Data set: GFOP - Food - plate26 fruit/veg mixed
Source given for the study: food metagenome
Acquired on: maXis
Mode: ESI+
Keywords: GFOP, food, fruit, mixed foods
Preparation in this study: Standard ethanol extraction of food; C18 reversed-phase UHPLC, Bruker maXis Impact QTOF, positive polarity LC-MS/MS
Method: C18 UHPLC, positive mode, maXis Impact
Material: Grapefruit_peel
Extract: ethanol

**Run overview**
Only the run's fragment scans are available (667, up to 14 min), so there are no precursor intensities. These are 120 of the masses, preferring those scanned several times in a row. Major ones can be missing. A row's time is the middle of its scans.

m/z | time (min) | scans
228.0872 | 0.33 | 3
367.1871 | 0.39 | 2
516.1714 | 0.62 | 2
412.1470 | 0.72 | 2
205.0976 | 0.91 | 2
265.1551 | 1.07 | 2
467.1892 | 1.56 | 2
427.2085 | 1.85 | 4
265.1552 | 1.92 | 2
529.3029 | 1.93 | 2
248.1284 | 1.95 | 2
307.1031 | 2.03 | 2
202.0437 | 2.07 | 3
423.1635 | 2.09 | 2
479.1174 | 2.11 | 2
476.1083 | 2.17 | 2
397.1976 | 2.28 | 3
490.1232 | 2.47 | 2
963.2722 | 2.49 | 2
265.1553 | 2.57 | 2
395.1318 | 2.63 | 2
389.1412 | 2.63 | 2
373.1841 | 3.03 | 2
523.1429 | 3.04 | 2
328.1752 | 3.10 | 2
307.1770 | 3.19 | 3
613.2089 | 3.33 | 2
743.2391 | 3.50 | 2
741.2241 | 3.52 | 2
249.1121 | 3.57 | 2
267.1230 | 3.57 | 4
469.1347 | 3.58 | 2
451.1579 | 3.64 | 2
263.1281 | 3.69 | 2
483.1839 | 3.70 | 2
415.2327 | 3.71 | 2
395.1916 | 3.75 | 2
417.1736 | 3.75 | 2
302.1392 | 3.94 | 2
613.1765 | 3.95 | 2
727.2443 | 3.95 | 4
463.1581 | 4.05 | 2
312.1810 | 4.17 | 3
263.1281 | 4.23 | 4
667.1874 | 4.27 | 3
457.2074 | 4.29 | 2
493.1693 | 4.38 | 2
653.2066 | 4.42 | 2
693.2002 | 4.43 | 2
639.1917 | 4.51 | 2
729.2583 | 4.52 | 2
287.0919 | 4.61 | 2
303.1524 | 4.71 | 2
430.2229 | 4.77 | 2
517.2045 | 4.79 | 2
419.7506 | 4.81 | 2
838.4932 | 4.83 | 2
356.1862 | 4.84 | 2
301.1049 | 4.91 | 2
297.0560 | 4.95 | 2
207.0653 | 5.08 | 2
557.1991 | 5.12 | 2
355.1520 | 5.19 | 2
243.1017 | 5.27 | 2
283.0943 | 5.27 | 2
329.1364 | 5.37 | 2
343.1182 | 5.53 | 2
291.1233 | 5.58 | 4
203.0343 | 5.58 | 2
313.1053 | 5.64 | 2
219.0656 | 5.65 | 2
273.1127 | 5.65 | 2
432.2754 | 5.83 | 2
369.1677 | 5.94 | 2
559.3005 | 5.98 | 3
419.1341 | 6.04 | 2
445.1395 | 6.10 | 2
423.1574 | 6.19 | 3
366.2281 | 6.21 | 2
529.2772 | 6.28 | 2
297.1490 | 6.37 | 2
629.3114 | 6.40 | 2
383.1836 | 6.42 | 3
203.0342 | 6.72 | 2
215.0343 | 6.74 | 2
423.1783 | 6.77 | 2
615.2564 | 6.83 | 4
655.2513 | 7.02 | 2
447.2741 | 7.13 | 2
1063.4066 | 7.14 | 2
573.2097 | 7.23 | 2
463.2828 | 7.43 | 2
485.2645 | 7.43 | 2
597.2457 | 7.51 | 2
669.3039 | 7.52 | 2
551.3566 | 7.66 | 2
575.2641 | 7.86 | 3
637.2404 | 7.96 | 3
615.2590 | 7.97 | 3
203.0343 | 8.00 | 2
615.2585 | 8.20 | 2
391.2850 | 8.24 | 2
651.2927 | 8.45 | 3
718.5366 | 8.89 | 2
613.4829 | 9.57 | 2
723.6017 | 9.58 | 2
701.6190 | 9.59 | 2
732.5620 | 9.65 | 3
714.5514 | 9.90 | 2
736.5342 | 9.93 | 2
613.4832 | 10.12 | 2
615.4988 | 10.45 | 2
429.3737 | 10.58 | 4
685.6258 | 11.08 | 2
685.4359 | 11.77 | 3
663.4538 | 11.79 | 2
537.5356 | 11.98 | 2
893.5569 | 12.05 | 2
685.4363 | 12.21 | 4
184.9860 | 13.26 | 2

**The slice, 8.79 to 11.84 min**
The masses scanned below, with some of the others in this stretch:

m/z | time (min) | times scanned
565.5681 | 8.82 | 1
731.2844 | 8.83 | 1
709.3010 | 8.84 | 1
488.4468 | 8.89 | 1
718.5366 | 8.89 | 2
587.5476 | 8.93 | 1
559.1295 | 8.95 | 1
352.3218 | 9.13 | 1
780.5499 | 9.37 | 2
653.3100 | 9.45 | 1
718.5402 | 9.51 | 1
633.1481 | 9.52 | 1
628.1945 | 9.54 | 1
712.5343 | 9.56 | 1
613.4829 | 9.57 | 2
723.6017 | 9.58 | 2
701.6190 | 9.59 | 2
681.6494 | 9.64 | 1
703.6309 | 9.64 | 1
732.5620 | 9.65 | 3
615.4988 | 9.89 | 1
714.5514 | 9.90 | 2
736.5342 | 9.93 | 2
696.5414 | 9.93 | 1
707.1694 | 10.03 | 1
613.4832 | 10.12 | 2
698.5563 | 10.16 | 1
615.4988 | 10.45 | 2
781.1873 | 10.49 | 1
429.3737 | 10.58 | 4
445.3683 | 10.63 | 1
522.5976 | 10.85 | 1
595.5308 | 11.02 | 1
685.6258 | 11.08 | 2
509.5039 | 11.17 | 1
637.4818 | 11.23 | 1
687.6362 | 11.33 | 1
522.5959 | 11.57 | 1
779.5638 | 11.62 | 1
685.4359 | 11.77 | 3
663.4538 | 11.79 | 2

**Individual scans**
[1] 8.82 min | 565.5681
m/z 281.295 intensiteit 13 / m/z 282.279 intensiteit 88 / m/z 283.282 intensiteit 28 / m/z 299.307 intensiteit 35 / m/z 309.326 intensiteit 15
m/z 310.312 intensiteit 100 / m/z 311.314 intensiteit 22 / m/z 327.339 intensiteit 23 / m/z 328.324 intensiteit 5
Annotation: Likely formula C36H72N2O2 ([M+H]+, ion C36H73N2O2+). Confidence 0.99. Likely class: Fatty Acyls.
Peak formulas, by exact mass:
281.295 C18H37N2+
282.279 C18H36NO+
299.307 C18H39N2O+
309.326 C20H41N2+
310.312 C20H40NO+
Possible structures for C36H72N2O2 [M+H]+ (probability):
N-[2-(hexadecanoylamino)ethyl]octadecanamide, CCCCCCCCCCCCCCCCCC(=O)NCCNC(=O)CCCCCCCCCCCCCCC: 52%
other: 48%

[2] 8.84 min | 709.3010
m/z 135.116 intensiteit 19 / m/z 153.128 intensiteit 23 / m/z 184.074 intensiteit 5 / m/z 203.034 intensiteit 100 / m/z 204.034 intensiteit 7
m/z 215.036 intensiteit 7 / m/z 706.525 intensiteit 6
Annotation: Composition C42H45O10+; not identified further. Confidence 0.97. Likely class: Coumarins and derivatives.
Peak formulas, by exact mass:
153.128 C10H17O+
203.034 C11H7O4+
Possible structures (probability):
Epoxybergamottin, CC(=CCOc1c2ccoc2cc2oc(=O)ccc12)CCC1OC1(C)C as [2M+H]+: 25%
Lansiumarin C, C=C(C)C(O)CCC(C)=CCOc1c2occc2cc2ccc(=O)oc12 as [2M+H]+: 13%
C=C(C)C(CCC(C)=CCOc1c2ccoc2cc2oc(=O)ccc12)OC(C)(C)C(O)CCC(C)=CCOc1c2ccoc2cc2oc(=O)ccc12 as [M+H]+: 10%
CC(=CCOc1c2c(cc3occc13)OC1(C=C2)OC(CCC(C)=CCOc2c3ccoc3cc3oc(=O)ccc23)C(C)(C)O1)CCC1OC1(C)C as [M+H]+: 6%
CC(=CCOc1c2occc2cc2ccc(=O)oc12)CCC1OC1(C)C as [2M+H]+: 6%
other: 40%

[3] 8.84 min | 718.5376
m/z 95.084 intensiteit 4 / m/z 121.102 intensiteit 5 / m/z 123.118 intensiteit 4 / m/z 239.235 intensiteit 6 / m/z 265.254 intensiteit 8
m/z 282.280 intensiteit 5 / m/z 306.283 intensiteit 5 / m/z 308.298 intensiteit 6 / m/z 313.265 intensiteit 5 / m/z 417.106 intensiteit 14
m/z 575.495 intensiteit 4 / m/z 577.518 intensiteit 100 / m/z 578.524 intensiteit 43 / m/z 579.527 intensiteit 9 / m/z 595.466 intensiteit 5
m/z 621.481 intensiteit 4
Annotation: [M+H]+ of PE 34:1, C39H76NO8P (rule-based lipid annotation). Only the total of carbons and double bonds is known.
Peak formulas, by exact mass:
121.102 C9H13+
265.254 C18H33O+
282.280 C18H36NO+
577.518 C37H69O4+

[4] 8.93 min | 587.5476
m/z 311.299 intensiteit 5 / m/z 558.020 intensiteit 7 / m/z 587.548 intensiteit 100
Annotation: Tentative composition C36H72N2NaO2+. This ion alone may not settle the call.

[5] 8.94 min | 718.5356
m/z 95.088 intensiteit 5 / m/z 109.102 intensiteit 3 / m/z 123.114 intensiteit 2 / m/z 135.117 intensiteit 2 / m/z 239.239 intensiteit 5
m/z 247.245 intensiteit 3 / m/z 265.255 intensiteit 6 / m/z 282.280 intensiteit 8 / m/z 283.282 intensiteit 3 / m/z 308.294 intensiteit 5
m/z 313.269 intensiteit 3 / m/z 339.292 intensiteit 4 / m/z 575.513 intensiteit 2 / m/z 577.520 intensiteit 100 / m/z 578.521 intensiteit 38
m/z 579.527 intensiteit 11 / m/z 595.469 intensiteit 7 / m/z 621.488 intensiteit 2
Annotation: Composition C39H77NO8P+; not identified further. Confidence 1.00. Likely class: Glycerophospholipids.
Peak formulas, by exact mass:
282.280 C18H36NO+
308.294 C20H38NO+
577.520 C37H69O4+
595.469 C32H68O7P+

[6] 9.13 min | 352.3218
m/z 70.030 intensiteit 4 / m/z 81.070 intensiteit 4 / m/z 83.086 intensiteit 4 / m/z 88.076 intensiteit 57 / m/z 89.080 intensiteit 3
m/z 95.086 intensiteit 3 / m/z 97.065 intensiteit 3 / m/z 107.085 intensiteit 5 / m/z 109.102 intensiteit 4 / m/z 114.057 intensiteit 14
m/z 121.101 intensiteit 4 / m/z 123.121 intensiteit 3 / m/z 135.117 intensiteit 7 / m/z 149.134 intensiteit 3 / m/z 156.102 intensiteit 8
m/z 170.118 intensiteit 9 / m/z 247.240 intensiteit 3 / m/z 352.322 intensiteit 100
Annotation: [M+H]+ of C22H41NO2; a weak lead is 1-morpholin-4-yloctadec-9-en-1-one, CCCCCCCCC=CCCCCCCCC(=O)N1CCOCC1 or something close to it. Confidence 0.68.
Peak formulas, by exact mass:
81.070 C6H9+
83.086 C6H11+
88.076 C4H10NO+
95.086 C7H11+
97.065 C6H9O+
107.085 C8H11+
109.102 C8H13+
121.101 C9H13+
135.117 C10H15+
149.134 C11H17+
156.102 C8H14NO2+
170.118 C9H16NO2+
352.322 C22H42NO2+ precursor

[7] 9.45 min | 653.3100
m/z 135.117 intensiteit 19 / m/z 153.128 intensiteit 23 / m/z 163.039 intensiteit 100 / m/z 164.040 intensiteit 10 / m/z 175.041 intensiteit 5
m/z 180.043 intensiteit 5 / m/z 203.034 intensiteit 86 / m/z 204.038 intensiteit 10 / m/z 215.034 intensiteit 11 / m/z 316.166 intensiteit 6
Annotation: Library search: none. No confident formula. By mass alone: 153.128 C10H17O+, 135.117 C10H15+.

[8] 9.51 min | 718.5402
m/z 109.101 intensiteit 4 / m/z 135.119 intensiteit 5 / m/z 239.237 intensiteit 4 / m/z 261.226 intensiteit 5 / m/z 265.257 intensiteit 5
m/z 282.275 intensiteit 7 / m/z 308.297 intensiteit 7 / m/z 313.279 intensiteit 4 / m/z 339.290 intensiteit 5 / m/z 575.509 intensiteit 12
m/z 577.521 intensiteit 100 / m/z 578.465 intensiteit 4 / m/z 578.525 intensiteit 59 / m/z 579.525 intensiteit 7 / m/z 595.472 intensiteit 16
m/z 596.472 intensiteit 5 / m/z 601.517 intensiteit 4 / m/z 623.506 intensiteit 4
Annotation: Fragments are those of a phosphatidylethanolamine. Mass fits PE 34:1, C39H76NO8P, as [M+H]+.
Peak formulas, by exact mass:
339.290 C21H39O3+
577.521 C37H69O4+
595.472 C32H68O7P+

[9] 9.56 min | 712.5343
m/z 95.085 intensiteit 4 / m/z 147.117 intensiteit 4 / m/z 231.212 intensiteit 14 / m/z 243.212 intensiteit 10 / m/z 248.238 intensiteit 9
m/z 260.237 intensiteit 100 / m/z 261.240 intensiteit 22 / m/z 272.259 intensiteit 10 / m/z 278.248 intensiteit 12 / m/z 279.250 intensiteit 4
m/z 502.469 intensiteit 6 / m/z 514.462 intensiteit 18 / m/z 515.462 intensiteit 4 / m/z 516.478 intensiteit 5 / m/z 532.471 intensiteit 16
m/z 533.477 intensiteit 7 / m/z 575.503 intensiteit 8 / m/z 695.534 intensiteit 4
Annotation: Tentatively the lipid HexCer 34:3;O3 (C40H73NO9, [M+H]+). Confidence 0.59.
Peak formulas, by exact mass:
95.085 C7H11+
147.117 C11H15+
243.212 C18H27+
248.238 C17H30N+
260.237 C18H30N+
272.259 C16H34NO2+
278.248 C18H32NO+
514.462 C34H60NO2+
515.462 C38H59+
516.478 C34H62NO2+
575.503 C37H67O4+

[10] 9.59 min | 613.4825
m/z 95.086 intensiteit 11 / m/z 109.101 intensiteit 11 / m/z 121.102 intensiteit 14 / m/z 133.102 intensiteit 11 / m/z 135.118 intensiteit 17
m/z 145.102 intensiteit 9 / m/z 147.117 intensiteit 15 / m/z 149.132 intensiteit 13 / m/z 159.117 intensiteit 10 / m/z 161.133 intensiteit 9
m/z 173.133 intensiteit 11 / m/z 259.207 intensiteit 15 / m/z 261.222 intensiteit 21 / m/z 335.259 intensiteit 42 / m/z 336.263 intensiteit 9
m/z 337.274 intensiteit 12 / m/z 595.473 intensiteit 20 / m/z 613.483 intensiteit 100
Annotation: Composition C39H65O5+; not identified further. Confidence 1.00. Likely class: Glycerolipids.
Peak formulas, by exact mass:
95.086 C7H11+
109.101 C8H13+
121.102 C9H13+
133.102 C10H13+
135.118 C10H15+
145.102 C11H13+
147.117 C11H15+
149.132 C11H17+
159.117 C12H15+
161.133 C12H17+
173.133 C13H17+
259.207 C18H27O+
261.222 C18H29O+
335.259 C21H35O3+
337.274 C21H37O3+
595.473 C39H63O4+ loss of H2O
613.483 C39H65O5+ precursor

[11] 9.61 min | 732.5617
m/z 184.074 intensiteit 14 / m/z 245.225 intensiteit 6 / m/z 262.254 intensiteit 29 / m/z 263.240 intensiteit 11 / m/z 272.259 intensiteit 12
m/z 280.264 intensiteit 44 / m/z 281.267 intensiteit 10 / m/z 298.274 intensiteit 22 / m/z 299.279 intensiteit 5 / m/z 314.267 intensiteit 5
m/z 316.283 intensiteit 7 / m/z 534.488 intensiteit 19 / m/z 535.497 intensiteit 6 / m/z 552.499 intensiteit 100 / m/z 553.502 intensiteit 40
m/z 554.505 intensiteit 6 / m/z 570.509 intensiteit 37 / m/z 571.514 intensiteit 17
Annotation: Likely formula C40H77NO10 ([M+H]+, ion C40H78NO10+). Confidence 0.99. Likely class: Sphingolipids.
Peak formulas, by exact mass:
262.254 C18H32N+
272.259 C16H34NO2+
280.264 C18H34NO+
298.274 C18H36NO2+
534.488 C34H64NO3+
552.499 C34H66NO4+
570.509 C34H68NO5+

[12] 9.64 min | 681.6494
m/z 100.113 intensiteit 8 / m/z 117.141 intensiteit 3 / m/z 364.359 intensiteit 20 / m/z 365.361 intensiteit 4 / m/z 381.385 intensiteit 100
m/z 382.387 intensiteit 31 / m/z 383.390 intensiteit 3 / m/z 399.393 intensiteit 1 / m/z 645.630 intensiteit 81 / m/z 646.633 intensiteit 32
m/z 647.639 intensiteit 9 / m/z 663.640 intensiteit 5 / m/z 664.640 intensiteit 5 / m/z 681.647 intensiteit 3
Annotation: [M+H]+ of C42H84N2O4; a weak lead is CCCCCCC(O)CCCCCCCCCCC(=O)NCCCCCCNC(=O)CCCCCCCCCCC(O)CCCCCC or something close to it. Confidence 0.51. Likely class: Fatty Acyls.
Peak formulas, by exact mass:
100.113 C6H14N+
364.359 C24H46NO+
381.385 C24H49N2O+
645.630 C42H81N2O2+ loss of 2 H2O
663.640 C42H83N2O3+ loss of H2O
681.647 C42H85N2O4+ precursor

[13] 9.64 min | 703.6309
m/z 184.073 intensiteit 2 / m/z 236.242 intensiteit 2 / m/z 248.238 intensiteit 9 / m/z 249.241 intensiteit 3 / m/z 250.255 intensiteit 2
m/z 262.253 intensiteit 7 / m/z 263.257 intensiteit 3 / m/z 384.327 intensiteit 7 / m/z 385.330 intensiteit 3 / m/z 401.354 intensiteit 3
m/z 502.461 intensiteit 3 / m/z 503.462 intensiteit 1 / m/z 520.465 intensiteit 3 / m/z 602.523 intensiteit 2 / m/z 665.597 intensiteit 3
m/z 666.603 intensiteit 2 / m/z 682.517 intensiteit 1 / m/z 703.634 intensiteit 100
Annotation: Elutes with scan 12, and together they fit one molecule, C42H84N2O4, as [M+H]+ there and [M+Na]+ here. The ion is then C42H84N2NaO4+.
Peak formulas, by exact mass:
248.238 C17H30N+
262.253 C18H32N+
384.327 C26H42NO+
502.461 C31H61NNaO2+
703.634 C42H84N2NaO4+ precursor

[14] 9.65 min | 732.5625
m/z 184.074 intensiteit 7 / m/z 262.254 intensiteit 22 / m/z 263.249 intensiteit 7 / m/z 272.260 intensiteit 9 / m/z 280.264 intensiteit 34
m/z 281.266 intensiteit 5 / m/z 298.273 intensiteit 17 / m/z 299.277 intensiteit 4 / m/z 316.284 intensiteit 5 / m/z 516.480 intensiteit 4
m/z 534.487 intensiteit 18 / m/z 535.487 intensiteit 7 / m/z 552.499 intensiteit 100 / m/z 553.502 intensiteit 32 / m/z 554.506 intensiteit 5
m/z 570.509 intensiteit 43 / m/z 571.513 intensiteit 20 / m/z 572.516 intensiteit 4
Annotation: Likely formula C40H77NO10 ([M+H]+, ion C40H78NO10+). Confidence 0.99. Likely class: Sphingolipids.
Peak formulas, by exact mass:
262.254 C18H32N+
272.260 C16H34NO2+
280.264 C18H34NO+
534.487 C34H64NO3+
535.487 C38H63O+
552.499 C34H66NO4+
570.509 C34H68NO5+

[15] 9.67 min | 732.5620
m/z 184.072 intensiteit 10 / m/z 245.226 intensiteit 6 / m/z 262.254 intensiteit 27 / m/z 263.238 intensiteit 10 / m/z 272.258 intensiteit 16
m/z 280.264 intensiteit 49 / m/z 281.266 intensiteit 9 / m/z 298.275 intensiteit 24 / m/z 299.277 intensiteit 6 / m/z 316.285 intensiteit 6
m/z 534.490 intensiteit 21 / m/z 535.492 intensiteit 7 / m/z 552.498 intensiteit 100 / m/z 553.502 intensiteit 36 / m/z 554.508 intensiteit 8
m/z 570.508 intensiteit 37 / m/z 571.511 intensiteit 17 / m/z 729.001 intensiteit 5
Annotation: Likely formula C40H77NO10 ([M+H]+, ion C40H78NO10+). Confidence 0.99. Likely class: Sphingolipids.
Peak formulas, by exact mass:
262.254 C18H32N+
263.238 C18H31O+
272.258 C16H34NO2+
280.264 C18H34NO+
298.275 C18H36NO2+
316.285 C18H38NO3+
534.490 C34H64NO3+
552.498 C34H66NO4+

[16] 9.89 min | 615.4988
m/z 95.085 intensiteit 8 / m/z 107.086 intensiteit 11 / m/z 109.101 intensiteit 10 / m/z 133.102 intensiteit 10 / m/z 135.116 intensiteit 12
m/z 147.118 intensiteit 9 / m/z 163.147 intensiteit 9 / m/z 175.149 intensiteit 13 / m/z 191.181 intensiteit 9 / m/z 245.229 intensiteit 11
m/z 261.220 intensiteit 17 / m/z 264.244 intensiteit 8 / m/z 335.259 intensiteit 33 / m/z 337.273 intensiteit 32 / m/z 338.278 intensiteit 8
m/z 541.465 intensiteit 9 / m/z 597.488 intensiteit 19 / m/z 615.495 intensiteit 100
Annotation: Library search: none. No confident formula. Losses from the precursor: H2O to 597.488. By mass alone: 109.101 C8H13+, 107.086 C8H11+.

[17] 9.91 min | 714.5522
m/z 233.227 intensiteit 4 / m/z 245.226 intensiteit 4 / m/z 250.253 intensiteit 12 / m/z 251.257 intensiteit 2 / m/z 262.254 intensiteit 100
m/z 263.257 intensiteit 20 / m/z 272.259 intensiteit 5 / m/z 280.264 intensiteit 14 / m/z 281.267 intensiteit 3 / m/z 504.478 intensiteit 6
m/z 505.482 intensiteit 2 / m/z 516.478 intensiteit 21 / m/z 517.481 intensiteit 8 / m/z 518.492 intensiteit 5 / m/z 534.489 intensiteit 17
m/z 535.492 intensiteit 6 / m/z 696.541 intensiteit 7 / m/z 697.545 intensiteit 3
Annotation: Tentatively the lipid HexCer 34:2;O3 (C40H75NO9, [M+H]+). Confidence 0.53.
Peak formulas, by exact mass:
250.253 C17H32N+
262.254 C18H32N+
272.259 C16H34NO2+
280.264 C18H34NO+
504.478 C33H62NO2+
516.478 C34H62NO2+
534.489 C34H64NO3+
696.541 C40H74NO8+ loss of H2O

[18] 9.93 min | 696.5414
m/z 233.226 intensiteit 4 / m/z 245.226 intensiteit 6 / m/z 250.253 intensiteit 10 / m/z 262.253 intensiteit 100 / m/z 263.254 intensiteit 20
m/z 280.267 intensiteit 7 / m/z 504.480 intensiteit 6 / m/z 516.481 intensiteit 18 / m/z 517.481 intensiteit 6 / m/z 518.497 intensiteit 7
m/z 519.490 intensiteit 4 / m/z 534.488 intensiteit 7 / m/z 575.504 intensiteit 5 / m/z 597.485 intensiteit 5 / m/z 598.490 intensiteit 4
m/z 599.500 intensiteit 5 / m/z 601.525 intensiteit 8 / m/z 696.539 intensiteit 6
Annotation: Comes out with scan 17, and the two masses fit one molecule, C40H75NO9, as [M+H]+ there and [M+H-H2O]+ here. That would make the ion C40H74NO8+.
Peak formulas, by exact mass:
250.253 C17H32N+
262.253 C18H32N+
504.480 C33H62NO2+
534.488 C34H64NO3+
575.504 C37H67O4+
696.539 C40H74NO8+ precursor

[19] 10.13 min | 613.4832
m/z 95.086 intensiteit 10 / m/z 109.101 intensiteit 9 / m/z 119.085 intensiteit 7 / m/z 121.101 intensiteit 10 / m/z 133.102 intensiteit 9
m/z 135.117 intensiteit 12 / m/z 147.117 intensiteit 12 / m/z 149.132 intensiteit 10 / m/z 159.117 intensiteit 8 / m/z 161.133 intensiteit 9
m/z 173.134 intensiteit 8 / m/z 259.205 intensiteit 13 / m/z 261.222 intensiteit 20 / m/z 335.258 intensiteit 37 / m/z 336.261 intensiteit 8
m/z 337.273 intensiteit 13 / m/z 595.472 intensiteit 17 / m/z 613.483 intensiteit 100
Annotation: Composition C39H65O5+; not identified further. Confidence 1.00. Likely class: Glycerolipids.
Peak formulas, by exact mass:
95.086 C7H11+
109.101 C8H13+
119.085 C9H11+
121.101 C9H13+
133.102 C10H13+
135.117 C10H15+
147.117 C11H15+
149.132 C11H17+
159.117 C12H15+
161.133 C12H17+
173.134 C13H17+
259.205 C18H27O+
261.222 C18H29O+
335.258 C21H35O3+
595.472 C39H63O4+ loss of H2O
613.483 C39H65O5+ precursor

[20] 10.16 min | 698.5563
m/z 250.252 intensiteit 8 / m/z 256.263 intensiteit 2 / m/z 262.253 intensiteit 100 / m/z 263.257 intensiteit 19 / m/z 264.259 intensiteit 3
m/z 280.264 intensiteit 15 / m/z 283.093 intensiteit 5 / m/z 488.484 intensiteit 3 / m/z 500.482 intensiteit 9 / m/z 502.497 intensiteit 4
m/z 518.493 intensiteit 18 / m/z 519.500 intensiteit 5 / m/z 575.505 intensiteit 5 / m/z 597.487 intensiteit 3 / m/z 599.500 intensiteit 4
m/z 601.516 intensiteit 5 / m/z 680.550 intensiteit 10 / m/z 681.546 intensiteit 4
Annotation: Likely formula C40H75NO8 ([M+H]+, ion C40H76NO8+). Confidence 0.98. Likely class: Sphingolipids.
Peak formulas, by exact mass:
262.253 C18H32N+
280.264 C18H34NO+
500.482 C34H62NO+
518.493 C34H64NO2+
575.505 C37H67O4+
680.550 C40H74NO7+ loss of H2O

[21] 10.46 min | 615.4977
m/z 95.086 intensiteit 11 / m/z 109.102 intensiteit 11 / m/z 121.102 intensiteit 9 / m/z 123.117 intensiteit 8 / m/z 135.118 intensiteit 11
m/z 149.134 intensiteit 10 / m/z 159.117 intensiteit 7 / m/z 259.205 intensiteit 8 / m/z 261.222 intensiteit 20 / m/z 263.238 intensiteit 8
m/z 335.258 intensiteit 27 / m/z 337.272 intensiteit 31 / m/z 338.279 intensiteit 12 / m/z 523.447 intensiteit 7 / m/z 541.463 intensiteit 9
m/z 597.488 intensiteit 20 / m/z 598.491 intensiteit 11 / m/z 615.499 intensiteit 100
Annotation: Composition C39H67O5+; not identified further. Confidence 1.00. Likely class: Glycerolipids.
Peak formulas, by exact mass:
95.086 C7H11+
109.102 C8H13+
121.102 C9H13+
123.117 C9H15+
135.118 C10H15+
149.134 C11H17+
159.117 C12H15+
261.222 C18H29O+
263.238 C18H31O+
335.258 C21H35O3+
541.463 C36H61O3+ loss of C3H6O2
597.488 C39H65O4+ loss of H2O
615.499 C39H67O5+ precursor

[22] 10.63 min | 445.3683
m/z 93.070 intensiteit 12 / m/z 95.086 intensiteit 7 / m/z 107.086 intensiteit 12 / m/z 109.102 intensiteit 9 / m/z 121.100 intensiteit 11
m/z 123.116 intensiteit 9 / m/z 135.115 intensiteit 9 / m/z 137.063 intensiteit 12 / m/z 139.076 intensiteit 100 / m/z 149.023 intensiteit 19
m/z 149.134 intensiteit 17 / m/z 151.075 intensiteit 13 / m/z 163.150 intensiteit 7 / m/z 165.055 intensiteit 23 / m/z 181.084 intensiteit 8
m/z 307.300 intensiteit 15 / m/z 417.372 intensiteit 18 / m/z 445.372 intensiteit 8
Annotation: Composition C29H49O3+; not identified further. Confidence 0.98.
Peak formulas, by exact mass:
93.070 C7H9+
95.086 C7H11+
107.086 C8H11+
139.076 C8H11O2+
149.023 C8H5O3+
149.134 C11H17+
151.075 C9H11O2+
165.055 C9H9O3+
307.300 C21H39O+
417.372 C28H49O2+ loss of CO
445.372 C29H49O3+ precursor
Possible structures for C29H48O3 [M+H]+ (probability):
Cc1c(C)c2c(c(C=O)c1O)CCC(C)(CCCC(C)CCCC(C)CCCC(C)C)O2: 8%
CC(=CCC1=C(C)C(=O)C2(C)OC2(C)C1=O)CCCC(C)CCCC(C)CCCC(C)C: 4%
other: 88%

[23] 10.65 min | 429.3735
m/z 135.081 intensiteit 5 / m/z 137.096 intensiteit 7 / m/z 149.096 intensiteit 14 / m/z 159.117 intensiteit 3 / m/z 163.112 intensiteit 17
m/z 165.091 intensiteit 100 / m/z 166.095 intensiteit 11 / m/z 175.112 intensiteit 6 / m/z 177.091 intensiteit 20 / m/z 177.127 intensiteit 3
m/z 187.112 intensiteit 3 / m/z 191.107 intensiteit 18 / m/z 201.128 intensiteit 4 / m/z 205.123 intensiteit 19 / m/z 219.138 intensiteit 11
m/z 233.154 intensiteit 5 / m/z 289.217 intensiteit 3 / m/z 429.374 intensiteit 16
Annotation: Composition C29H49O2+; not identified further. Confidence 0.96. Likely class: Prenol lipids.
Peak formulas, by exact mass:
135.081 C9H11O+
137.096 C9H13O+
149.096 C10H13O+
163.112 C11H15O+
165.091 C10H13O2+
175.112 C12H15O+
177.091 C11H13O2+
191.107 C12H15O2+
205.123 C13H17O2+
219.138 C14H19O2+
233.154 C15H21O2+
429.374 C29H49O2+ precursor

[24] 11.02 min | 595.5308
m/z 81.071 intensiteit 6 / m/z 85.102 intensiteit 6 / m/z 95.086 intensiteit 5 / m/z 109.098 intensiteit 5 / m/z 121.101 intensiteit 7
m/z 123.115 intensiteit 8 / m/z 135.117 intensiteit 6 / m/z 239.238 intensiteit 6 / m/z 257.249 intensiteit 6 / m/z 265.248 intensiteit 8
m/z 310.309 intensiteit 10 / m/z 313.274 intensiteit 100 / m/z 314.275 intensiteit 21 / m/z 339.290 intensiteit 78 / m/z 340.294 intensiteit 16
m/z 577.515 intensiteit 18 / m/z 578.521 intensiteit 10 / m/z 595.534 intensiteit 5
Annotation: Tentative composition C37H71O5+.
Peak formulas, by exact mass:
85.102 C6H13+
95.086 C7H11+
121.101 C9H13+
135.117 C10H15+
239.238 C16H31O+
257.249 C16H33O2+
313.274 C19H37O3+
339.290 C21H39O3+
595.534 C37H71O5+ precursor

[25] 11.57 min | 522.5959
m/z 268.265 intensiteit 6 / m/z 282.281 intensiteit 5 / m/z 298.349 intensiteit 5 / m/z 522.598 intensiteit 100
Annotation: Tentative composition C36H76N+. This scan alone may not settle the call.

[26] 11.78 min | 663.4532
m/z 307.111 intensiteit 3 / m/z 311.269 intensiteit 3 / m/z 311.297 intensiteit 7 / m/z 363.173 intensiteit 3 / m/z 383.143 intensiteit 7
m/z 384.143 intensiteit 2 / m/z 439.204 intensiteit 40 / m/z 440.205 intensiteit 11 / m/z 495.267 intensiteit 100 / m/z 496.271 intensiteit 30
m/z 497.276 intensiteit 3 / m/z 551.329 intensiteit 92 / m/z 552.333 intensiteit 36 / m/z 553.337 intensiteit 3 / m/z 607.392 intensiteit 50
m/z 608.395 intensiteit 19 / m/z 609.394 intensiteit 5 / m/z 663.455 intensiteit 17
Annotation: [M+H]+ of Tris(2,4-di-tert-butylphenyl)phosphate (C42H63O4P); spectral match. CC(C)(C)c1ccc(OP(=O)(Oc2ccc(C(C)(C)C)cc2C(C)(C)C)Oc2ccc(C(C)(C)C)cc2C(C)(C)C)c(C(C)(C)C)c1 Stereochemistry is not determined. Class: Organic acids and derivatives / Organic phosphoric acids and derivatives.
Peak formulas, by exact mass:
439.204 C26H32O4P+
495.267 C30H40O4P+
551.329 C34H48O4P+
607.392 C38H56O4P+ loss of C4H8
663.455 C42H64O4P+ precursor

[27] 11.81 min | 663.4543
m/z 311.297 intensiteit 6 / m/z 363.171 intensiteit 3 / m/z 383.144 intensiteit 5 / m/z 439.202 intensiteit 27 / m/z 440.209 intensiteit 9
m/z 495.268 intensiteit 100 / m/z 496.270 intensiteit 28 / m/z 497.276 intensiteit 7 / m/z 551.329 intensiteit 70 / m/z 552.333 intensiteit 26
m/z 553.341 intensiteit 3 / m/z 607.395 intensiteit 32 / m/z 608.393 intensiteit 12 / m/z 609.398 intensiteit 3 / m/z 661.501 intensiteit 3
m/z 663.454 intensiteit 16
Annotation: Tris(2,4-di-tert-butylphenyl)phosphate, C42H63O4P, [M+H]+, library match (level 2). SMILES CC(C)(C)c1ccc(OP(=O)(Oc2ccc(C(C)(C)C)cc2C(C)(C)C)Oc2ccc(C(C)(C)C)cc2C(C)(C)C)c(C(C)(C)C)c1 No standard was run, so an isomer is possible. (Organic phosphoric acids and derivatives).
Peak formulas, by exact mass:
495.268 C30H40O4P+
551.329 C34H48O4P+
663.454 C42H64O4P+ precursor

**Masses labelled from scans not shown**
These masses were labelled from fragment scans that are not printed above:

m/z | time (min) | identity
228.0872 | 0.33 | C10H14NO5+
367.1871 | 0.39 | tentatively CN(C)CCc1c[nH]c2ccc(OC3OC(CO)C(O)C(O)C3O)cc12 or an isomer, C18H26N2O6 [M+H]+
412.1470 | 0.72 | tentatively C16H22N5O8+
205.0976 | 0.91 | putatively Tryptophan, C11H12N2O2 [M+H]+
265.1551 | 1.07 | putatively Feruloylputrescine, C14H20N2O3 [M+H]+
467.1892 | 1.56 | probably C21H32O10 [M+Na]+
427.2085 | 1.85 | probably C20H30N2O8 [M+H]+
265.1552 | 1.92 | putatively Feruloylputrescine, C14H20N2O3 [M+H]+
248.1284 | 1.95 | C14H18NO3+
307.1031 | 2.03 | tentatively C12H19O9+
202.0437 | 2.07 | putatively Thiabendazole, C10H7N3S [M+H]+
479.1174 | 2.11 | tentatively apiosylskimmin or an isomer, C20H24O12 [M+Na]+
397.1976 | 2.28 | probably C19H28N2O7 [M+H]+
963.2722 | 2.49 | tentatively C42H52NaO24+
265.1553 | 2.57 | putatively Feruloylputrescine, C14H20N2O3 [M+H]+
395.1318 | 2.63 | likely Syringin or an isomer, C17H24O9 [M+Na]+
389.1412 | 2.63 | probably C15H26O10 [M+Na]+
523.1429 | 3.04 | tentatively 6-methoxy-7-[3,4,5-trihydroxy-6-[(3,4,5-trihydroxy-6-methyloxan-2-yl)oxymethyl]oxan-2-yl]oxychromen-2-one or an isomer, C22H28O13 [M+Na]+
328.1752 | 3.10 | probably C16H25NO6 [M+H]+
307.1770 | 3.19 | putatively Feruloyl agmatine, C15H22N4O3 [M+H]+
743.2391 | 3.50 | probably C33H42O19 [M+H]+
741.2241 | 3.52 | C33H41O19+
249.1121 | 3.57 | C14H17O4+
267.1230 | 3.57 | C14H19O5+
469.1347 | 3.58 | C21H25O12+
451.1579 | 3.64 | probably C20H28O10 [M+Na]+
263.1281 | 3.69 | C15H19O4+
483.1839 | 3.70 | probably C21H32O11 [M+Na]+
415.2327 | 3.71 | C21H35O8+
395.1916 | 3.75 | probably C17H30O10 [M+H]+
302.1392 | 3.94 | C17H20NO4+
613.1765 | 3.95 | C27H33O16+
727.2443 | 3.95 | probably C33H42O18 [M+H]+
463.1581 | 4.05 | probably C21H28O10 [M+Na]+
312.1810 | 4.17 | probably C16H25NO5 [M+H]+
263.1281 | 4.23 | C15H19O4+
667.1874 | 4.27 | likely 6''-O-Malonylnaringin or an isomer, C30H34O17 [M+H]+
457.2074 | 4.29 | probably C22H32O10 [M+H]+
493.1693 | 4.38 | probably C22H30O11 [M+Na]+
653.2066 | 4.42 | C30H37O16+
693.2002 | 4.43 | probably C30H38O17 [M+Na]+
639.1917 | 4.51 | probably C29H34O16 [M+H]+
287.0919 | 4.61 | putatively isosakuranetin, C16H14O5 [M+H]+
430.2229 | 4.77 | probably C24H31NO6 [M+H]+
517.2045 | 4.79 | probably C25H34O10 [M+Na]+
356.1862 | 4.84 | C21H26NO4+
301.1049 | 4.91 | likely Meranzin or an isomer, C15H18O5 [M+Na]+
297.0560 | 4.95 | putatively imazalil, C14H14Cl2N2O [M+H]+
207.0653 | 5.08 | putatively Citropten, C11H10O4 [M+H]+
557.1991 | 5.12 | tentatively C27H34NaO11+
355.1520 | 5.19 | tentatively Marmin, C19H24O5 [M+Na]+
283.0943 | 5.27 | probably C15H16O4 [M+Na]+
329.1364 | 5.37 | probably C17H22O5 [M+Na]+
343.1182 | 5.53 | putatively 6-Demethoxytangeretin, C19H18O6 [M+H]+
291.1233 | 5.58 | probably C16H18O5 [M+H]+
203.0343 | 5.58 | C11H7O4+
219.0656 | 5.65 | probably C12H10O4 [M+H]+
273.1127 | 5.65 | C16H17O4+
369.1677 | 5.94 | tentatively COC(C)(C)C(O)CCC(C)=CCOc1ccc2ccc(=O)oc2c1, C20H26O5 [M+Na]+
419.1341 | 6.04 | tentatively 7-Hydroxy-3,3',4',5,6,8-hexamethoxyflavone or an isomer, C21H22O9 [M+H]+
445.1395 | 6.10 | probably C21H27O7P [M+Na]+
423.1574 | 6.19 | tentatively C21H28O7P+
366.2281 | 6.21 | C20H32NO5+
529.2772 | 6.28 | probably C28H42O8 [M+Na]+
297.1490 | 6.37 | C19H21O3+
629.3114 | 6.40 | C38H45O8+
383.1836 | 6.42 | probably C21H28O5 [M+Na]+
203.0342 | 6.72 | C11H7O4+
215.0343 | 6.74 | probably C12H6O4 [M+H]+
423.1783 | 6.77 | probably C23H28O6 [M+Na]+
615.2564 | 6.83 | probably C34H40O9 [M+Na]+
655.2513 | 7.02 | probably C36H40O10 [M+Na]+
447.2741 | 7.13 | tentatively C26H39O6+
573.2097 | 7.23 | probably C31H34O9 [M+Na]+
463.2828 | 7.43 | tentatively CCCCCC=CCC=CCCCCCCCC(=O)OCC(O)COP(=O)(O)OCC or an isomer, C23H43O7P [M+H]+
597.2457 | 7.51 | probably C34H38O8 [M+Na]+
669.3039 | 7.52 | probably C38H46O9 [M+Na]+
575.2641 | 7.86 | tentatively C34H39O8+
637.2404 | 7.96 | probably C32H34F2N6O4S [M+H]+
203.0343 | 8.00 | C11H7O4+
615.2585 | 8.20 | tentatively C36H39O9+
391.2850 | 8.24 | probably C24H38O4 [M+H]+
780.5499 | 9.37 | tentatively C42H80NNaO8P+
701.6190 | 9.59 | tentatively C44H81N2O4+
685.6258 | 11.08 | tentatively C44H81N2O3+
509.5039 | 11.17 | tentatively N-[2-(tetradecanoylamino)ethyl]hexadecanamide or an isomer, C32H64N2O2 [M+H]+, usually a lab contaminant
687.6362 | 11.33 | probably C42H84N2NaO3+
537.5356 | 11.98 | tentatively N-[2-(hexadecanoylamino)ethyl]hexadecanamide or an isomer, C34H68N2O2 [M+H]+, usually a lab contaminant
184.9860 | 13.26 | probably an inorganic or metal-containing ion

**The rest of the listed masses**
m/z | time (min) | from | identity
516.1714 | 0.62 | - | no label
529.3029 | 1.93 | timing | probably [2M+H]+ of the molecule that gives 265.1552 (putatively Feruloylputrescine)
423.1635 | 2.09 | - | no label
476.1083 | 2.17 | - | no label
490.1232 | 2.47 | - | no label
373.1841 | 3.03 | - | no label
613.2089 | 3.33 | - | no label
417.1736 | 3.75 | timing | probably [M+Na]+ of the molecule that gives 395.1916 (C17H30O10)
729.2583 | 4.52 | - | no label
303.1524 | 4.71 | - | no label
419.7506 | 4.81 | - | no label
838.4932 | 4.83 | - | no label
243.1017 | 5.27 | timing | probably [M+H-H2O]+ of the molecule that gives 283.0943 (C15H16O4)
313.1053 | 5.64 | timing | probably [M+Na]+ of the molecule that gives 291.1233 (C16H18O5)
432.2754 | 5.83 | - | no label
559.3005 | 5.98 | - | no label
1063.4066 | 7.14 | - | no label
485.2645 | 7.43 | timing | probably [M+Na]+ of the molecule that gives 463.2828 (tentatively CCCCCC=CCC=CCCCCCCCC(=O)OCC(O)COP(=O)(O)OCC or an isomer)
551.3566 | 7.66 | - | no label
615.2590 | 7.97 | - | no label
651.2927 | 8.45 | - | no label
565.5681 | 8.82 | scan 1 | probably C36H72N2O2 [M+H]+
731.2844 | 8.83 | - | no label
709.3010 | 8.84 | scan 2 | C42H45O10+
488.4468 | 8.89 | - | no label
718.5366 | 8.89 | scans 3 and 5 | PE 34:1, C39H76NO8P [M+H]+
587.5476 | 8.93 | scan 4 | tentatively C36H72N2NaO2+
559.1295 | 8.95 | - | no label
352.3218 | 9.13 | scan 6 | tentatively 1-morpholin-4-yloctadec-9-en-1-one or an isomer, C22H41NO2 [M+H]+, usually a lab contaminant
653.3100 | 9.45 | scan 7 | no label
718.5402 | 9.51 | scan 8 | PE 34:1, C39H76NO8P [M+H]+
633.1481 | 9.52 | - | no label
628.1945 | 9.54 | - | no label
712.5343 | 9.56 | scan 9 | tentatively HexCer 34:3;O3, C40H73NO9 [M+H]+
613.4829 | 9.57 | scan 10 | C39H65O5+
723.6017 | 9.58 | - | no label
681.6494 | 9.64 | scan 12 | tentatively CCCCCCC(O)CCCCCCCCCCC(=O)NCCCCCCNC(=O)CCCCCCCCCCC(O)CCCCCC or an isomer, C42H84N2O4 [M+H]+, usually a lab contaminant
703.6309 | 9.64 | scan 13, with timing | probably [M+Na]+ of the molecule that gives 681.6494 (C42H84N2O4), usually a lab contaminant
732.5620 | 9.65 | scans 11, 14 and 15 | probably C40H77NO10 [M+H]+
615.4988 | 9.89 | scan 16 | no label
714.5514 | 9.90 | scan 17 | tentatively HexCer 34:2;O3, C40H75NO9 [M+H]+
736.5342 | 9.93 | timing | probably [M+Na]+ of the molecule that gives 714.5514 (tentatively HexCer 34:2;O3)
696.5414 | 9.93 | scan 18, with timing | probably [M+H-H2O]+ of the molecule that gives 714.5514 (tentatively HexCer 34:2;O3)
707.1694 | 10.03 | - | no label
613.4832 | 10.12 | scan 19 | C39H65O5+
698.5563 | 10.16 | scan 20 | probably C40H75NO8 [M+H]+
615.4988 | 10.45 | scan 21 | C39H67O5+
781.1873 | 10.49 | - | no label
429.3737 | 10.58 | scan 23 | C29H49O2+
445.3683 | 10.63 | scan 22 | C29H49O3+
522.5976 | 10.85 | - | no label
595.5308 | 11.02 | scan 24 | tentatively C37H71O5+
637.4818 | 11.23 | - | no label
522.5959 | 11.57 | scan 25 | tentatively C36H76N+
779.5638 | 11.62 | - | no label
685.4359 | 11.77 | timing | probably [M+Na]+ of the molecule that gives 663.4538 (putatively Tris(2,4-di-tert-butylphenyl)phosphate), usually a lab contaminant
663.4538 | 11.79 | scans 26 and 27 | putatively Tris(2,4-di-tert-butylphenyl)phosphate, C42H63O4P [M+H]+, usually a lab contaminant
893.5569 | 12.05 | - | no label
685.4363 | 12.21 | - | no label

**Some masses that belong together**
- At 1.92 min, 2 masses probably come from one molecule, putatively Feruloylputrescine (C14H20N2O3): 265.1552 [M+H]+ and 529.3029 [2M+H]+.
- At 3.75 min, 2 masses probably come from one molecule, C17H30O10: 395.1916 [M+H]+ and 417.1736 [M+Na]+.
- At 5.27 min, 2 masses probably come from one molecule, C15H16O4: 283.0943 [M+Na]+ and 243.1017 [M+H-H2O]+.
- At 5.58 min, 2 masses probably come from one molecule, C16H18O5: 291.1233 [M+H]+ and 313.1053 [M+Na]+.
- At 7.43 min, 2 masses probably come from one molecule, tentatively CCCCCC=CCC=CCCCCCCCC(=O)OCC(O)COP(=O)(O)OCC or an isomer (C23H43O7P): 463.2828 [M+H]+ and 485.2645 [M+Na]+.
- At 9.64 min, 2 masses probably come from one molecule, tentatively CCCCCCC(O)CCCCCCCCCCC(=O)NCCCCCCNC(=O)CCCCCCCCCCC(O)CCCCCC or an isomer (C42H84N2O4), usually a lab contaminant: 681.6494 [M+H]+ and 703.6309 [M+Na]+.
- At 9.90 min, 3 masses probably come from one molecule, tentatively HexCer 34:2;O3 (C40H75NO9): 714.5514 [M+H]+, 736.5342 [M+Na]+ and 696.5414 [M+H-H2O]+.
- At 11.79 min, 2 masses probably come from one molecule, putatively Tris(2,4-di-tert-butylphenyl)phosphate (C42H63O4P), usually a lab contaminant: 663.4538 [M+H]+ and 685.4359 [M+Na]+.